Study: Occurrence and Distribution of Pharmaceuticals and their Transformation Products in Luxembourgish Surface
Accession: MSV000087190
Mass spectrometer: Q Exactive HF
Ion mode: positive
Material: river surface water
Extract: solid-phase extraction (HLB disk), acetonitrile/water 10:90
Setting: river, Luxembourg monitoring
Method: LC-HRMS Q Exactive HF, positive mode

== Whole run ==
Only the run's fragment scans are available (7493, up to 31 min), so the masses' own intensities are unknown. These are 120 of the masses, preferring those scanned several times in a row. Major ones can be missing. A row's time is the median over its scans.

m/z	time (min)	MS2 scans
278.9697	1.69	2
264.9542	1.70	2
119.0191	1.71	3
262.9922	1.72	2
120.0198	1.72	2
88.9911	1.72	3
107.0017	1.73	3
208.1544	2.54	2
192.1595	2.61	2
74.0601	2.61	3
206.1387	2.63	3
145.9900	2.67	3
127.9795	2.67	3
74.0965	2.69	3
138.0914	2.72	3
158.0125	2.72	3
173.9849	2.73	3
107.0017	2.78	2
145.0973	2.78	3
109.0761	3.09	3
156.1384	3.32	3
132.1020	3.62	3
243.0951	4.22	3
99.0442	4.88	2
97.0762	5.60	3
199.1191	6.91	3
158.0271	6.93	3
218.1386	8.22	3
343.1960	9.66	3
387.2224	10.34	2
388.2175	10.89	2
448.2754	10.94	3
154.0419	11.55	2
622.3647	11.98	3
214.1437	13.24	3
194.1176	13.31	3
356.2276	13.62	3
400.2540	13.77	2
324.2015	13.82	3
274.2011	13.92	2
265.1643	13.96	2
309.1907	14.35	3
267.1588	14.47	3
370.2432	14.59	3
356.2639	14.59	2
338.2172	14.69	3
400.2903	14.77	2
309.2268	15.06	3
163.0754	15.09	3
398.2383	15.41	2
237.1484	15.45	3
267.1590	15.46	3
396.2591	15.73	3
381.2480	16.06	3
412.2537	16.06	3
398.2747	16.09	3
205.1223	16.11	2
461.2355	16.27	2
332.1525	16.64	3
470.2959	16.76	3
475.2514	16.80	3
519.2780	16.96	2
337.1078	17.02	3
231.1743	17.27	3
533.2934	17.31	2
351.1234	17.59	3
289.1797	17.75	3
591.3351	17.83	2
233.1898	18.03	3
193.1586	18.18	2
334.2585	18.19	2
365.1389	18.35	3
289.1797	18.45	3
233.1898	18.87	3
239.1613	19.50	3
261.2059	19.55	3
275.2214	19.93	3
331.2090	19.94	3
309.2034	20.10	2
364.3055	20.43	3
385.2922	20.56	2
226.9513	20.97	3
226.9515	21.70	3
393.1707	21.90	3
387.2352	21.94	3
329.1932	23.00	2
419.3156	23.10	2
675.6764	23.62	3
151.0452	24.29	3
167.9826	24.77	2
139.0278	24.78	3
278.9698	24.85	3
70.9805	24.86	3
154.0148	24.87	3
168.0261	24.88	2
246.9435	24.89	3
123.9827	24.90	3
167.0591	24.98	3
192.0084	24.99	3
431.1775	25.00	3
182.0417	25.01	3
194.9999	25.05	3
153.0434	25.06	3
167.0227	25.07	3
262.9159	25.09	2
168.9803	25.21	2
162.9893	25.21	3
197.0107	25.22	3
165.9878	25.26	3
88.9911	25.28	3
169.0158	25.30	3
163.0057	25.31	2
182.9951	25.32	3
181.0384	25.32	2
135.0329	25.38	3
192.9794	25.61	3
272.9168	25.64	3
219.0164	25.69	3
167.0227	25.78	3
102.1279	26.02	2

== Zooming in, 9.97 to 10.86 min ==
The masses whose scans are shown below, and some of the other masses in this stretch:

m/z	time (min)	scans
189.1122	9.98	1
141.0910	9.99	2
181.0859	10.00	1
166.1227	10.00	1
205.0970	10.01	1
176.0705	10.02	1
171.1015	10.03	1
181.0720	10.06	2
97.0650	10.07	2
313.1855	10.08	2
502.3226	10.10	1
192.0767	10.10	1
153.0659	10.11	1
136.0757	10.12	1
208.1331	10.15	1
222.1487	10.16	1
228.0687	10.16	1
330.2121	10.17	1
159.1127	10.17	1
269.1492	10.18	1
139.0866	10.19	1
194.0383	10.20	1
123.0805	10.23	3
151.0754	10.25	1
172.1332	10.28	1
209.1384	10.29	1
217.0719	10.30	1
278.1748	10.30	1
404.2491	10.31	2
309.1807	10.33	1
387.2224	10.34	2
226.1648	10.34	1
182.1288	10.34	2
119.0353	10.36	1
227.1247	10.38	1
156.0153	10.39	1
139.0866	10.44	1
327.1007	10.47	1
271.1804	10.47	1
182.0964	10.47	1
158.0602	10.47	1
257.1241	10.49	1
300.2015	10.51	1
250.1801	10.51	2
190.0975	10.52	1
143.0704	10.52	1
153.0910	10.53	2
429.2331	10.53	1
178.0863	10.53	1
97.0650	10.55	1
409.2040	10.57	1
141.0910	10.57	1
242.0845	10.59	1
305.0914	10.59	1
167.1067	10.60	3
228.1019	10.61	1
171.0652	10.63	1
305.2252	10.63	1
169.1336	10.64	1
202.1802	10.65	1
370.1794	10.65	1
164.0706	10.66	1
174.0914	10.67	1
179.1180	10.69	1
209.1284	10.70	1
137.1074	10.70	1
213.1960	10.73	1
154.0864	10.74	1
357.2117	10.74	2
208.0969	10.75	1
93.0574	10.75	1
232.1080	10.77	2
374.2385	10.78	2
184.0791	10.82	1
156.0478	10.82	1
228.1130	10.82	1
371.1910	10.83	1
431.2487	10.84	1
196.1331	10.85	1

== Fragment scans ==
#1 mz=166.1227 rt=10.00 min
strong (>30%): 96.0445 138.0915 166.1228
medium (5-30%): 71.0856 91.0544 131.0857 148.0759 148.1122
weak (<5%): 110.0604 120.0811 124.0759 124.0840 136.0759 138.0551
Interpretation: The ion is C10H16NO+. Estimated probability 0.99.
Peak formulas, by exact mass:
166.1228 precursor
148.1122 C10H14N+
138.0915 C8H12NO+
136.0759 C8H10NO+
131.0857 C10H11+
124.0759 C7H10NO+
120.0811 C8H10N+
110.0604 C6H8NO+
96.0445 C5H6NO+
91.0544 C7H7+
71.0856 C5H11+

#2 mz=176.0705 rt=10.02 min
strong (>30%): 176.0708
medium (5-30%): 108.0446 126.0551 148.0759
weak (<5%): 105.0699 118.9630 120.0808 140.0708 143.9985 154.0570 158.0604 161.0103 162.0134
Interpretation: The ion is C10H10NO2+. Estimated probability 0.99.
Peak formulas, by exact mass:
176.0708 precursor
158.0604 C10H8NO+
148.0759 C9H10NO+
126.0551 C6H8NO2+
120.0808 C8H10N+
108.0446 C6H6NO+
105.0699 C8H9+

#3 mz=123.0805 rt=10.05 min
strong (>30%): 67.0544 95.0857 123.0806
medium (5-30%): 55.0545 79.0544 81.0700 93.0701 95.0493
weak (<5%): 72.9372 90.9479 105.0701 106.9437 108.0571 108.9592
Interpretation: The ion is C8H11O+. Estimated probability 1.00. Likely class: Phenols.
Peak formulas, by exact mass:
123.0806 precursor
105.0701 C8H9+
95.0857 C7H11+
95.0493 C6H7O+
93.0701 C7H9+
81.0700 C6H9+
79.0544 C6H7+
67.0544 C5H7+
55.0545 C4H7+

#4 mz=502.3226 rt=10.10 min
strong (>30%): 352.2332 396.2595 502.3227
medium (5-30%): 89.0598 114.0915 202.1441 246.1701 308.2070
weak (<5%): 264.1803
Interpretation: Ion C22H48NO11+, likely [M+H]+ of C22H47NO11; structure open. Estimated probability 0.97.
Peak formulas, by exact mass:
502.3227 precursor
396.2595 C18H38NO8+
352.2332 C16H34NO7+
308.2070 C14H30NO6+
264.1803 C12H26NO5+
246.1701 C12H24NO4+
202.1441 C10H20NO3+
114.0915 C6H12NO+
89.0598 C4H9O2+
Possible structures for C22H47NO11 [M+H]+ (probability):
0.16 OCCOCCOCCOCCN(CCOCCOCCO)CCOCCOCCOCCO (in silico)
0.04 OCCOCCOCCOCCOCCNCCOCCOCCOCCOCCOCCO
0.80 not listed

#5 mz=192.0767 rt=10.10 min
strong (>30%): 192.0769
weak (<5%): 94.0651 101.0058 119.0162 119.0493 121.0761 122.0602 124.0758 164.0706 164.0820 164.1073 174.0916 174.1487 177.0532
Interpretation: The ion is C9H10N3O2+. Estimated probability 0.94.
Peak formulas, by exact mass:
192.0769 precursor
177.0532 C8H7N3O2+•
164.0820 C8H10N3O+
124.0758 C7H10NO+
122.0602 C7H8NO+
121.0761 C7H9N2+
119.0493 C8H7O+
94.0651 C6H8N+

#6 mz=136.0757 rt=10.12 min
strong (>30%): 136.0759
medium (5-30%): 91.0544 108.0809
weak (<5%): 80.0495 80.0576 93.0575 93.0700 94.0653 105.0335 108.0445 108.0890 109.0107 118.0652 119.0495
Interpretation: The ion is C8H10NO+. Estimated probability 1.00.
Peak formulas, by exact mass:
136.0759 precursor
119.0495 C8H7O+
118.0652 C8H8N+
108.0809 C7H10N+
108.0445 C6H6NO+
105.0335 C7H5O+
94.0653 C6H8N+
93.0700 C7H9+
91.0544 C7H7+
80.0495 C5H6N+

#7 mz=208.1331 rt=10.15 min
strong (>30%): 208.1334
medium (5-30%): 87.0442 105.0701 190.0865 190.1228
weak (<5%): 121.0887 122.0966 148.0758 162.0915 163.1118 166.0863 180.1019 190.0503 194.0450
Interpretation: The ion is C12H18NO2+. Estimated probability 0.99. Likely class: Carboxylic acids and derivatives.
Peak formulas, by exact mass:
208.1334 precursor
190.1228 C12H16NO+
180.1019 C10H14NO2+
166.0863 C9H12NO2+
163.1118 C11H15O+
162.0915 C10H12NO+
148.0758 C9H10NO+
122.0966 C8H12N+
105.0701 C8H9+
87.0442 C4H7O2+

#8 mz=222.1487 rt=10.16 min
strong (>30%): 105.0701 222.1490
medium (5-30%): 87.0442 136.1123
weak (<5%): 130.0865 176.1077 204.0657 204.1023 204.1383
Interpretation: The ion is C13H20NO2+. Estimated probability 1.00.
Peak formulas, by exact mass:
222.1490 precursor
204.1383 C13H18NO+
176.1077 C11H14NO+
136.1123 C9H14N+
130.0865 C6H12NO2+
105.0701 C8H9+
87.0442 C4H7O2+

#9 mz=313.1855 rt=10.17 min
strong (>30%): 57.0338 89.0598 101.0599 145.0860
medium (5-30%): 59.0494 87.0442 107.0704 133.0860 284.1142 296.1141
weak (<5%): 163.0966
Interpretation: Ion C13H29O8+, likely [M+H]+ of C13H28O8; structure open. Estimated probability 1.00. Likely class: Glycerolipids.
Peak formulas, by exact mass:
163.0966 C7H15O4+
145.0860 C7H13O3+
133.0860 C6H13O3+
107.0704 C4H11O3+
101.0599 C5H9O2+
89.0598 C4H9O2+
87.0442 C4H7O2+
59.0494 C3H7O+
57.0338 C3H5O+
Possible structures for C13H28O8 [M+H]+ (probability):
0.13 OCCOCCOCCOCC(O)COCCOCCO (in silico)
0.08 OCCOCCOCCOCC(CO)OCCOCCO
0.04 OCCOCCOCC(COCCO)OCCOCCO
0.03 pentaerythritol ethoxylate (3/4 EO/OH), OCCOCC(COCCO)(COCCO)COCCO
0.72 not listed

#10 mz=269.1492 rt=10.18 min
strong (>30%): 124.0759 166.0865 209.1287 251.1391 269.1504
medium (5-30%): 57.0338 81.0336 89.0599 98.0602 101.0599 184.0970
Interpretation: Ion C13H21N2O4+, likely [M+H]+ of C13H20N2O4; structure open. Estimated probability 0.78.
Peak formulas, by exact mass:
269.1504 precursor
251.1391 C13H19N2O3+
209.1287 C11H17N2O2+
184.0970 C9H14NO3+
166.0865 C9H12NO2+
124.0759 C7H10NO+
101.0599 C5H9O2+
98.0602 C5H8NO+
89.0599 C4H9O2+
81.0336 C5H5O+
57.0338 C3H5O+
Possible structures for C13H20N2O4 [M+H]+ (probability):
0.15 O=C(O)CC(CCN1CCCC1=O)N1CCCC1=O (in silico)
0.85 not listed

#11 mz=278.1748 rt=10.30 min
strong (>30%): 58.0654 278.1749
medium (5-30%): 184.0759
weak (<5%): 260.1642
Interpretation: Ion C16H24NO3+, likely [M+H]+ of C16H23NO3; structure open. Estimated probability 0.94.
Peak formulas, by exact mass:
278.1749 precursor
260.1642 C16H22NO2+
58.0654 C3H8N+
Possible structures for C16H23NO3 [M+H]+ (probability):
0.23 CN(C)CC1CCCCC1(O)c1cccc(C(=O)O)c1
0.19 COc1cccc(C2(O)CC(=O)CCC2CN(C)C)c1
0.04 COc1cccc(C2(O)CCCC(=O)C2CN(C)C)c1
0.04 COc1cccc(C2(O)CCC(=O)CC2CN(C)C)c1
0.50 not listed

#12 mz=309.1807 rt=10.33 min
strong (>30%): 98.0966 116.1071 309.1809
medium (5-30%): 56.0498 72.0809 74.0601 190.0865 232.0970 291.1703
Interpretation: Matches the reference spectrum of Diacetolol. Formula C16H24N2O4, ion [M+H]+, structure CC(=O)Nc1ccc(OCC(O)CNC(C)C)c(C(C)=O)c1.
Peak formulas, by exact mass:
309.1809 precursor
291.1703 C16H23N2O3+
232.0970 C13H14NO3+
190.0865 C11H12NO2+
116.1071 C6H14NO+
98.0966 C6H12N+
74.0601 C3H8NO+
72.0809 C4H10N+
56.0498 C3H6N+

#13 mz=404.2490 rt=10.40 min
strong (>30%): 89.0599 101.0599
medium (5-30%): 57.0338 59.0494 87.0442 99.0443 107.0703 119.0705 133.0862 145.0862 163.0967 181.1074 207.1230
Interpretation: Ion C16H38NO10+, likely [M+NH4]+ of C16H34O10; structure open. Estimated probability 0.96.
Peak formulas, by exact mass:
207.1230 C9H19O5+
181.1074 C7H17O5+
163.0967 C7H15O4+
145.0862 C7H13O3+
133.0862 C6H13O3+
119.0705 C5H11O3+
107.0703 C4H11O3+
101.0599 C5H9O2+
99.0443 C5H7O2+
89.0599 C4H9O2+
87.0442 C4H7O2+
59.0494 C3H7O+
57.0338 C3H5O+
Possible structures for C16H34O10 [M+NH4]+ (probability):
0.14 OCCOCC(COCCOCC(COCCO)OCCO)OCCO
0.06 OCCOCCOCC(O)COCCOCC(O)COCCOCCO (in silico)
0.05 OCCOCC(COCCO)OCCOC(COCCO)COCCO (in silico)
0.75 not listed

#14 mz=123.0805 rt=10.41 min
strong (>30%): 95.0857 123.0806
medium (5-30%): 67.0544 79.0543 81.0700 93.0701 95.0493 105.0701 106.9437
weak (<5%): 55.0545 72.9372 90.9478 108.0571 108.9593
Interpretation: Ion C8H11O+, likely [M+H]+ of C8H10O; structure open. Estimated probability 0.96. Likely class: Phenols.
Peak formulas, by exact mass:
123.0806 precursor
108.0571 C7H8O+•
105.0701 C8H9+
95.0857 C7H11+
95.0493 C6H7O+
93.0701 C7H9+
81.0700 C6H9+
79.0543 C6H7+
67.0544 C5H7+
55.0545 C4H7+
Possible structures for C8H10O [M+H]+ (probability):
0.06 3,4-Xylenol, Cc1ccc(O)cc1C
0.04 2-Methylbenzyl alcohol, Cc1ccccc1CO
0.04 2,4-dimethylphenol, Cc1ccc(O)c(C)c1
0.04 4-Ethylphenol, CCc1ccc(O)cc1
0.04 2,6-Xylenol, Cc1cccc(C)c1O
0.78 not listed

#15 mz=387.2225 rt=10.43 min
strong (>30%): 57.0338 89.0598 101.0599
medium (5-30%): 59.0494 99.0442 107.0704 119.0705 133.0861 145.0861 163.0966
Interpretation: Comes out with scan 13, and together they fit one molecule, C16H34O10, as [M+NH4]+ there and [M+H]+ here. The ion is then C16H35O10+.
Peak formulas, by exact mass:
163.0966 C7H15O4+
145.0861 C7H13O3+
133.0861 C6H13O3+
119.0705 C5H11O3+
107.0704 C4H11O3+
101.0599 C5H9O2+
99.0442 C5H7O2+
89.0598 C4H9O2+
59.0494 C3H7O+
57.0338 C3H5O+
Possible structures for C16H34O10 [M+H]+ (probability):
0.11 OCCOCCOCC(O)COCCOCC(O)COCCOCCO (in silico)
0.05 OCCOCC(COCCOCC(COCCO)OCCO)OCCO
0.84 not listed

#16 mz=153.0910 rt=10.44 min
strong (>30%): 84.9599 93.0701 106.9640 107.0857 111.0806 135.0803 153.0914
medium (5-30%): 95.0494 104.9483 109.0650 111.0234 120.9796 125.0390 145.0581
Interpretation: The ion is C9H13O2+. Estimated probability 0.96.
Peak formulas, by exact mass:
153.0914 precursor
135.0803 C9H11O+
111.0806 C7H11O+
109.0650 C7H9O+
107.0857 C8H11+
95.0494 C6H7O+
93.0701 C7H9+

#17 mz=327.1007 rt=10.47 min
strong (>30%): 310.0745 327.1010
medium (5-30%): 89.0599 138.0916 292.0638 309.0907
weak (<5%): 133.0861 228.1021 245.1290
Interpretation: Tentative composition C14H19N2O5S+. Estimated probability 0.88.
Peak formulas, by exact mass:
327.1010 precursor
310.0745 C14H16NO5S+
309.0907 C14H17N2O4S+
292.0638 C14H14NO4S+
245.1290 C14H17N2O2+
228.1021 C14H14NO2+
138.0916 C8H12NO+
133.0861 C6H13O3+
89.0599 C4H9O2+

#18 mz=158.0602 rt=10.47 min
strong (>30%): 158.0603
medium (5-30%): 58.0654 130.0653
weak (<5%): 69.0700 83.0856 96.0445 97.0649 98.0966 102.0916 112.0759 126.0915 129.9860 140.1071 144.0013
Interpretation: Tentative composition C10H8NO+.

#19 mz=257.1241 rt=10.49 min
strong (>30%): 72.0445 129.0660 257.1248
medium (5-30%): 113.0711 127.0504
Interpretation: The ion is C10H17N4O4+. Estimated probability 0.99.
Peak formulas, by exact mass:
257.1248 precursor
129.0660 C5H9N2O2+
127.0504 C5H7N2O2+
113.0711 C5H9N2O+
72.0445 C3H6NO+

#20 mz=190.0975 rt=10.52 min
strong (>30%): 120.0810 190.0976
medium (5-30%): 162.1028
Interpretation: The ion is C10H12N3O+. Estimated probability 1.00.
Peak formulas, by exact mass:
190.0976 precursor
162.1028 C9H12N3+
120.0810 C8H10N+

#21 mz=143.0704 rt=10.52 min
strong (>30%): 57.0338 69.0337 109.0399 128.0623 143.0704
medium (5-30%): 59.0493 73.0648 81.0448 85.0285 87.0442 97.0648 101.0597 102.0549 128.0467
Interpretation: The ion is C7H11O3+. Estimated probability 0.97.
Peak formulas, by exact mass:
143.0704 precursor
101.0597 C5H9O2+
97.0648 C6H9O+
87.0442 C4H7O2+
85.0285 C4H5O2+
73.0648 C4H9O+
69.0337 C4H5O+
59.0493 C3H7O+
57.0338 C3H5O+
Possible structures for C7H10O3 [M+H]+ (probability):
0.16 Glycidyl methacrylate, C=C(C)C(=O)OCC1CO1
0.03 4-hydroxybut-2-ynyl propanoate, CCC(=O)OCC#CCO
0.81 not listed

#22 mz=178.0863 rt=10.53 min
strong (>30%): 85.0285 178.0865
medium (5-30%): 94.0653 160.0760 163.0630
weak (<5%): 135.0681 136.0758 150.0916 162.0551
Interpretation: Ion C10H12NO2+, likely [M+H]+ of C10H11NO2; structure open. Estimated probability 0.85.
Peak formulas, by exact mass:
178.0865 precursor
163.0630 C9H9NO2+•
162.0551 C9H8NO2+
160.0760 C10H10NO+
150.0916 C9H12NO+
136.0758 C8H10NO+
94.0653 C6H8N+
85.0285 C4H5O2+
Possible structures for C10H11NO2 [M+H]+ (probability):
0.13 4-hydroxy-N-phenylbut-2-enamide, O=C(C=CCO)Nc1ccccc1
0.03 Acetoacetanilide, CC(=O)CC(=O)Nc1ccccc1
0.84 not listed

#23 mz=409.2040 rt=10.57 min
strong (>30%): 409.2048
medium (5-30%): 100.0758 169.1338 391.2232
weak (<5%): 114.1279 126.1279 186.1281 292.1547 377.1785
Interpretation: The ion is C16H34NaO10+. This ion alone may not settle the call.

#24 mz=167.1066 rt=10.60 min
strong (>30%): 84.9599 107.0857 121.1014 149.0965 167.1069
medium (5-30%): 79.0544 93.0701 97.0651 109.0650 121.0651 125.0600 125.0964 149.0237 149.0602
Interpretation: The ion is C10H15O2+. Estimated probability 1.00.
Peak formulas, by exact mass:
167.1069 precursor
149.0965 C10H13O+
125.0964 C8H13O+
125.0600 C7H9O2+
121.1014 C9H13+
121.0651 C8H9O+
109.0650 C7H9O+
107.0857 C8H11+
97.0651 C6H9O+
93.0701 C7H9+
79.0544 C6H7+

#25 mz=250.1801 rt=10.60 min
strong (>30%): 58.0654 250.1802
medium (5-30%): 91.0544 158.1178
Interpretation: The ion is C15H24NO2+. Estimated probability 1.00.
Peak formulas, by exact mass:
250.1802 precursor
158.1178 C8H16NO2+
91.0544 C7H7+
58.0654 C3H8N+

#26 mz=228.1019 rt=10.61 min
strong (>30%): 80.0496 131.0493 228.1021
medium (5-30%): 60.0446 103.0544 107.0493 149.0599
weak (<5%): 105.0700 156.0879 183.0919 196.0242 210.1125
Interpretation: The ion is C14H14NO2+. Estimated probability 1.00.
Peak formulas, by exact mass:
228.1021 precursor
149.0599 C9H9O2+
131.0493 C9H7O+
107.0493 C7H7O+
105.0700 C8H9+
103.0544 C8H7+
80.0496 C5H6N+
60.0446 C2H6NO+

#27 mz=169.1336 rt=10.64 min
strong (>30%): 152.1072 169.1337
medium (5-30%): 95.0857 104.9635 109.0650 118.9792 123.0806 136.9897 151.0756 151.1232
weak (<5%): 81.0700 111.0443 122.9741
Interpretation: Ion C9H17N2O+, likely [M+H]+ of C9H16N2O; structure open. Estimated probability 0.91.
Peak formulas, by exact mass:
169.1337 precursor
152.1072 C9H14NO+
151.1232 C9H15N2+
123.0806 C8H11O+
109.0650 C7H9O+
95.0857 C7H11+
81.0700 C6H9+

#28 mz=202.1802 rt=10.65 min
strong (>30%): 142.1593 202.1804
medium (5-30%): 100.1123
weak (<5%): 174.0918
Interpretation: Ion C11H24NO2+, likely [M+H]+ of C11H23NO2; structure open. Estimated probability 0.96. Likely class: Carboxylic acids and derivatives.
Peak formulas, by exact mass:
202.1804 precursor
142.1593 C9H20N+
100.1123 C6H14N+

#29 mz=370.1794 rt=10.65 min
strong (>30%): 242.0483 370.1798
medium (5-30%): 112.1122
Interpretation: C17H27N3O4S, seen as [M+H]+; assigned to Amisulpride, CCN1CCCC1CNC(=O)c1cc(S(=O)(=O)CC)c(N)cc1OC. Estimated probability 0.97. Likely class: Benzene and substituted derivatives.
Peak formulas, by exact mass:
370.1798 precursor
242.0483 C10H12NO4S+
112.1122 C7H14N+
Possible structures for C17H27N3O4S [M+H]+ (probability):
0.97 Amisulpride, CCN1CCCC1CNC(=O)c1cc(S(=O)(=O)CC)c(N)cc1OC
0.03 not listed

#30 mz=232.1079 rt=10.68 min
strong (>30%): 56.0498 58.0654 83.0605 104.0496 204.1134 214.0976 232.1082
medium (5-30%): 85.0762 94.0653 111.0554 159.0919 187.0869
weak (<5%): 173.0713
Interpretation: Putatively 4-Formylaminoantipyrine (C12H13N3O2, [M+H]+): Cc1c(NC=O)c(=O)n(-c2ccccc2)n1C Regioisomers cannot be ruled out by MS2.
Peak formulas, by exact mass:
232.1082 precursor
214.0976 C12H12N3O+
204.1134 C11H14N3O+
187.0869 C11H11N2O+
173.0713 C10H9N2O+
159.0919 C10H11N2+
111.0554 C5H7N2O+
104.0496 C7H6N+
94.0653 C6H8N+
85.0762 C4H9N2+
83.0605 C4H7N2+
58.0654 C3H8N+
56.0498 C3H6N+

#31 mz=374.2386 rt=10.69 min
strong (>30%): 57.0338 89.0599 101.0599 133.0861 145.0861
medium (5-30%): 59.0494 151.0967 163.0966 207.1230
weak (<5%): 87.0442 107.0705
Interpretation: Tentatively 1,3-bis[2-[2-(2-hydroxyethoxy)ethoxy]ethoxy]propan-2-ol, OCCOCCOCCOCC(O)COCCOCCOCCO or a related isomer (C15H32O9, [M+NH4]+). Estimated probability 0.51. Likely class: Glycerolipids.
Peak formulas, by exact mass:
163.0966 C7H15O4+
151.0967 C6H15O4+
145.0861 C7H13O3+
133.0861 C6H13O3+
107.0705 C4H11O3+
101.0599 C5H9O2+
89.0599 C4H9O2+
87.0442 C4H7O2+
59.0494 C3H7O+
57.0338 C3H5O+
Possible structures for C15H32O9 [M+NH4]+ (probability):
0.32 1,3-bis[2-[2-(2-hydroxyethoxy)ethoxy]ethoxy]propan-2-ol, OCCOCCOCCOCC(O)COCCOCCOCCO
0.07 OCCOCCOCC(COCCOCCO)OCCOCCO
0.04 OCCOCCOCCOCCOCCOCCOCC(O)CO
0.57 not listed

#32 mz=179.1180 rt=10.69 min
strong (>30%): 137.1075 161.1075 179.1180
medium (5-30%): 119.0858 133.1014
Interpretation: The ion is C10H15N2O+. Estimated probability 1.00.
Peak formulas, by exact mass:
179.1180 precursor
161.1075 C10H13N2+
137.1075 C8H13N2+
119.0858 C9H11+

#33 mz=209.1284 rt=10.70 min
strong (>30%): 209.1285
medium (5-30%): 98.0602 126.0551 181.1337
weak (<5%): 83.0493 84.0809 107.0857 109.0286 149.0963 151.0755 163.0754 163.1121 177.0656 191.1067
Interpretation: The ion is C11H17N2O2+. Estimated probability 0.93.
Peak formulas, by exact mass:
209.1285 precursor
181.1337 C10H17N2O+
163.0754 C10H11O2+
151.0755 C9H11O2+
149.0963 C10H13O+
126.0551 C6H8NO2+
109.0286 C6H5O2+
107.0857 C8H11+
98.0602 C5H8NO+
84.0809 C5H10N+
83.0493 C5H7O+

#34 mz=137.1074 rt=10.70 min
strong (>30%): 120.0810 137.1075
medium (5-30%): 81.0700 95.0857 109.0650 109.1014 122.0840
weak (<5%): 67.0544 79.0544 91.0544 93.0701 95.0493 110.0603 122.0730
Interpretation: The ion is C8H13N2+. Possibly formed in the source. Estimated probability 1.00.
Peak formulas, by exact mass:
137.1075 precursor
120.0810 C8H10N+
95.0857 C7H11+
93.0701 C7H9+
91.0544 C7H7+
81.0700 C6H9+
79.0544 C6H7+
67.0544 C5H7+

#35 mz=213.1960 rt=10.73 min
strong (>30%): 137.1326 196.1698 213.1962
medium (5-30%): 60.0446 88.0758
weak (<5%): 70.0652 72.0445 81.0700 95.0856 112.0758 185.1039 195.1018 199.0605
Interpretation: The ion is C12H25N2O+. Estimated probability 0.99.
Peak formulas, by exact mass:
213.1962 precursor
196.1698 C12H22NO+
137.1326 C10H17+
112.0758 C6H10NO+
95.0856 C7H11+
88.0758 C4H10NO+
81.0700 C6H9+
72.0445 C3H6NO+
70.0652 C4H8N+
60.0446 C2H6NO+

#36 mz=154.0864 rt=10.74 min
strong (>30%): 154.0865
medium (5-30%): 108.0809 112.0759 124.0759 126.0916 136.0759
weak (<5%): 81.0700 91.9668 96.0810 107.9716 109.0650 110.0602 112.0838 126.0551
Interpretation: The ion is C8H12NO2+. Estimated probability 0.99.
Peak formulas, by exact mass:
154.0865 precursor
136.0759 C8H10NO+
126.0916 C7H12NO+
126.0551 C6H8NO2+
124.0759 C7H10NO+
112.0759 C6H10NO+
110.0602 C6H8NO+
109.0650 C7H9O+
108.0809 C7H10N+
96.0810 C6H10N+
81.0700 C6H9+

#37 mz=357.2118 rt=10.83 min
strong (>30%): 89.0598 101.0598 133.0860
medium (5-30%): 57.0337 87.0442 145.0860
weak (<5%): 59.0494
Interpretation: Comes out with scan 31, and the two masses fit one molecule, C15H32O9, as [M+NH4]+ there and [M+H]+ here. That would make the ion C15H33O9+.
Peak formulas, by exact mass:
145.0860 C7H13O3+
133.0860 C6H13O3+
101.0598 C5H9O2+
89.0598 C4H9O2+
87.0442 C4H7O2+
59.0494 C3H7O+
57.0337 C3H5O+
Possible structures for C15H32O9 [M+H]+ (probability):
0.16 1,3-bis[2-[2-(2-hydroxyethoxy)ethoxy]ethoxy]propan-2-ol, OCCOCCOCCOCC(O)COCCOCCOCCO
0.84 not listed

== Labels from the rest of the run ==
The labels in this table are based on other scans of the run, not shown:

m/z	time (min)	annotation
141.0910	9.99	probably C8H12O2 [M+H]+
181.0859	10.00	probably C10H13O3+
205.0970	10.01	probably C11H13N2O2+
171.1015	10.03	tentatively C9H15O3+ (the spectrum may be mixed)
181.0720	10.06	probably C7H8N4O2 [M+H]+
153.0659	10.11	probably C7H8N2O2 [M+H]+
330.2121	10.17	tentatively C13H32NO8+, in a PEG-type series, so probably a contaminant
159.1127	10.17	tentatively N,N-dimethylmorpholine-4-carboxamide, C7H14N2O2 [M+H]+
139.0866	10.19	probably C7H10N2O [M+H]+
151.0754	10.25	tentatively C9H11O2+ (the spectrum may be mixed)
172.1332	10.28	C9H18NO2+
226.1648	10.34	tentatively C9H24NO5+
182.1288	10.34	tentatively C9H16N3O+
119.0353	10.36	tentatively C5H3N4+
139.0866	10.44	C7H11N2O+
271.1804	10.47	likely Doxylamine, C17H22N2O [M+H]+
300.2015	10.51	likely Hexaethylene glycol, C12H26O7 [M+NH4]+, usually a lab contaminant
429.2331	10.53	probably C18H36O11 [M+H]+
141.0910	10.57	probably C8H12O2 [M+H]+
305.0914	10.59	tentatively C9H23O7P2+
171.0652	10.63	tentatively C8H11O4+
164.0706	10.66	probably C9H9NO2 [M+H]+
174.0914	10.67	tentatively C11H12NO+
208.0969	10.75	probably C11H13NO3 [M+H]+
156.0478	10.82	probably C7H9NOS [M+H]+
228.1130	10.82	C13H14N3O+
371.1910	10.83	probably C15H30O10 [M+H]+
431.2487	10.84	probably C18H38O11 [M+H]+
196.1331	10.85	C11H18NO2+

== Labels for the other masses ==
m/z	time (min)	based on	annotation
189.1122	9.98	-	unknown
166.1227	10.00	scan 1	C10H16NO+
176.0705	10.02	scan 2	C10H10NO2+
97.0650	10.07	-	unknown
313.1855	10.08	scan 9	probably C13H28O8 [M+H]+
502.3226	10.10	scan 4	probably C22H47NO11 [M+H]+
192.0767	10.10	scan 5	C9H10N3O2+
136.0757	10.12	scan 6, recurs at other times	C8H10NO+ (perhaps background, or a peak's tail)
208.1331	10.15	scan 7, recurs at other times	C12H18NO2+ (perhaps background, or a peak's tail)
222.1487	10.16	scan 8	C13H20NO2+
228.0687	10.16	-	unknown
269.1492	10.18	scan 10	probably C13H20N2O4 [M+H]+
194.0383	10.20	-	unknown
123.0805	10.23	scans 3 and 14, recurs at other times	probably C8H10O [M+H]+ (perhaps background, or a peak's tail)
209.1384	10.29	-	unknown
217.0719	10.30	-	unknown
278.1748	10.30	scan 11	probably C16H23NO3 [M+H]+
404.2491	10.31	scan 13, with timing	probably [M+NH4]+ of the molecule that gives 387.2224 (C16H34O10)
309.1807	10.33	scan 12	putatively Diacetolol, C16H24N2O4 [M+H]+
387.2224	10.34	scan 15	probably C16H34O10 [M+H]+
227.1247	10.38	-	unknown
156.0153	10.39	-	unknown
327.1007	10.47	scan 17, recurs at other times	tentatively C14H19N2O5S+ (perhaps background, or a peak's tail)
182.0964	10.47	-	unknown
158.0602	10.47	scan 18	tentatively C10H8NO+
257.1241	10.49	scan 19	C10H17N4O4+
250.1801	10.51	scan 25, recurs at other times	C15H24NO2+ (perhaps background, or a peak's tail)
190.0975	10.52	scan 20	C10H12N3O+
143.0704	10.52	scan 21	C7H11O3+
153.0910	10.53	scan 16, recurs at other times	C9H13O2+ (perhaps background, or a peak's tail)
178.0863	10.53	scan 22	probably C10H11NO2 [M+H]+
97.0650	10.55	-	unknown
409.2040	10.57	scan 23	probably C16H34NaO10+
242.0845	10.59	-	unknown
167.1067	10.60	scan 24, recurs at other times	C10H15O2+ (perhaps background, or a peak's tail)
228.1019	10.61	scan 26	C14H14NO2+
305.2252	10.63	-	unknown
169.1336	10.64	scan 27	probably C9H16N2O [M+H]+
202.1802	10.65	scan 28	probably C11H23NO2 [M+H]+
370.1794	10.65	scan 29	Amisulpride, C17H27N3O4S [M+H]+
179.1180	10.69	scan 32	C10H15N2O+
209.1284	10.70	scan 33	C11H17N2O2+
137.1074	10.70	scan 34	C8H13N2+
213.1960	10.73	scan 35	C12H25N2O+
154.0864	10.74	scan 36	C8H12NO2+
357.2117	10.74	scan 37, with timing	probably [M+H]+ of the molecule that gives 374.2385 (C15H32O9), usually a lab contaminant
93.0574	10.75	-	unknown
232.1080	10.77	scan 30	putatively 4-Formylaminoantipyrine, C12H13N3O2 [M+H]+
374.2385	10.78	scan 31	tentatively 1,3-bis[2-[2-(2-hydroxyethoxy)ethoxy]ethoxy]propan-2-ol or an isomer, C15H32O9 [M+NH4]+, usually a lab contaminant
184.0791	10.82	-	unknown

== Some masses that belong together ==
- At 10.34 min, 2 masses probably come from one molecule, C16H34O10: 387.2224 [M+H]+ and 404.2491 [M+NH4]+.
- At 10.78 min, 2 masses probably come from one molecule, tentatively 1,3-bis[2-[2-(2-hydroxyethoxy)ethoxy]ethoxy]propan-2-ol or an isomer (C15H32O9), usually a lab contaminant: 374.2385 [M+NH4]+ and 357.2117 [M+H]+.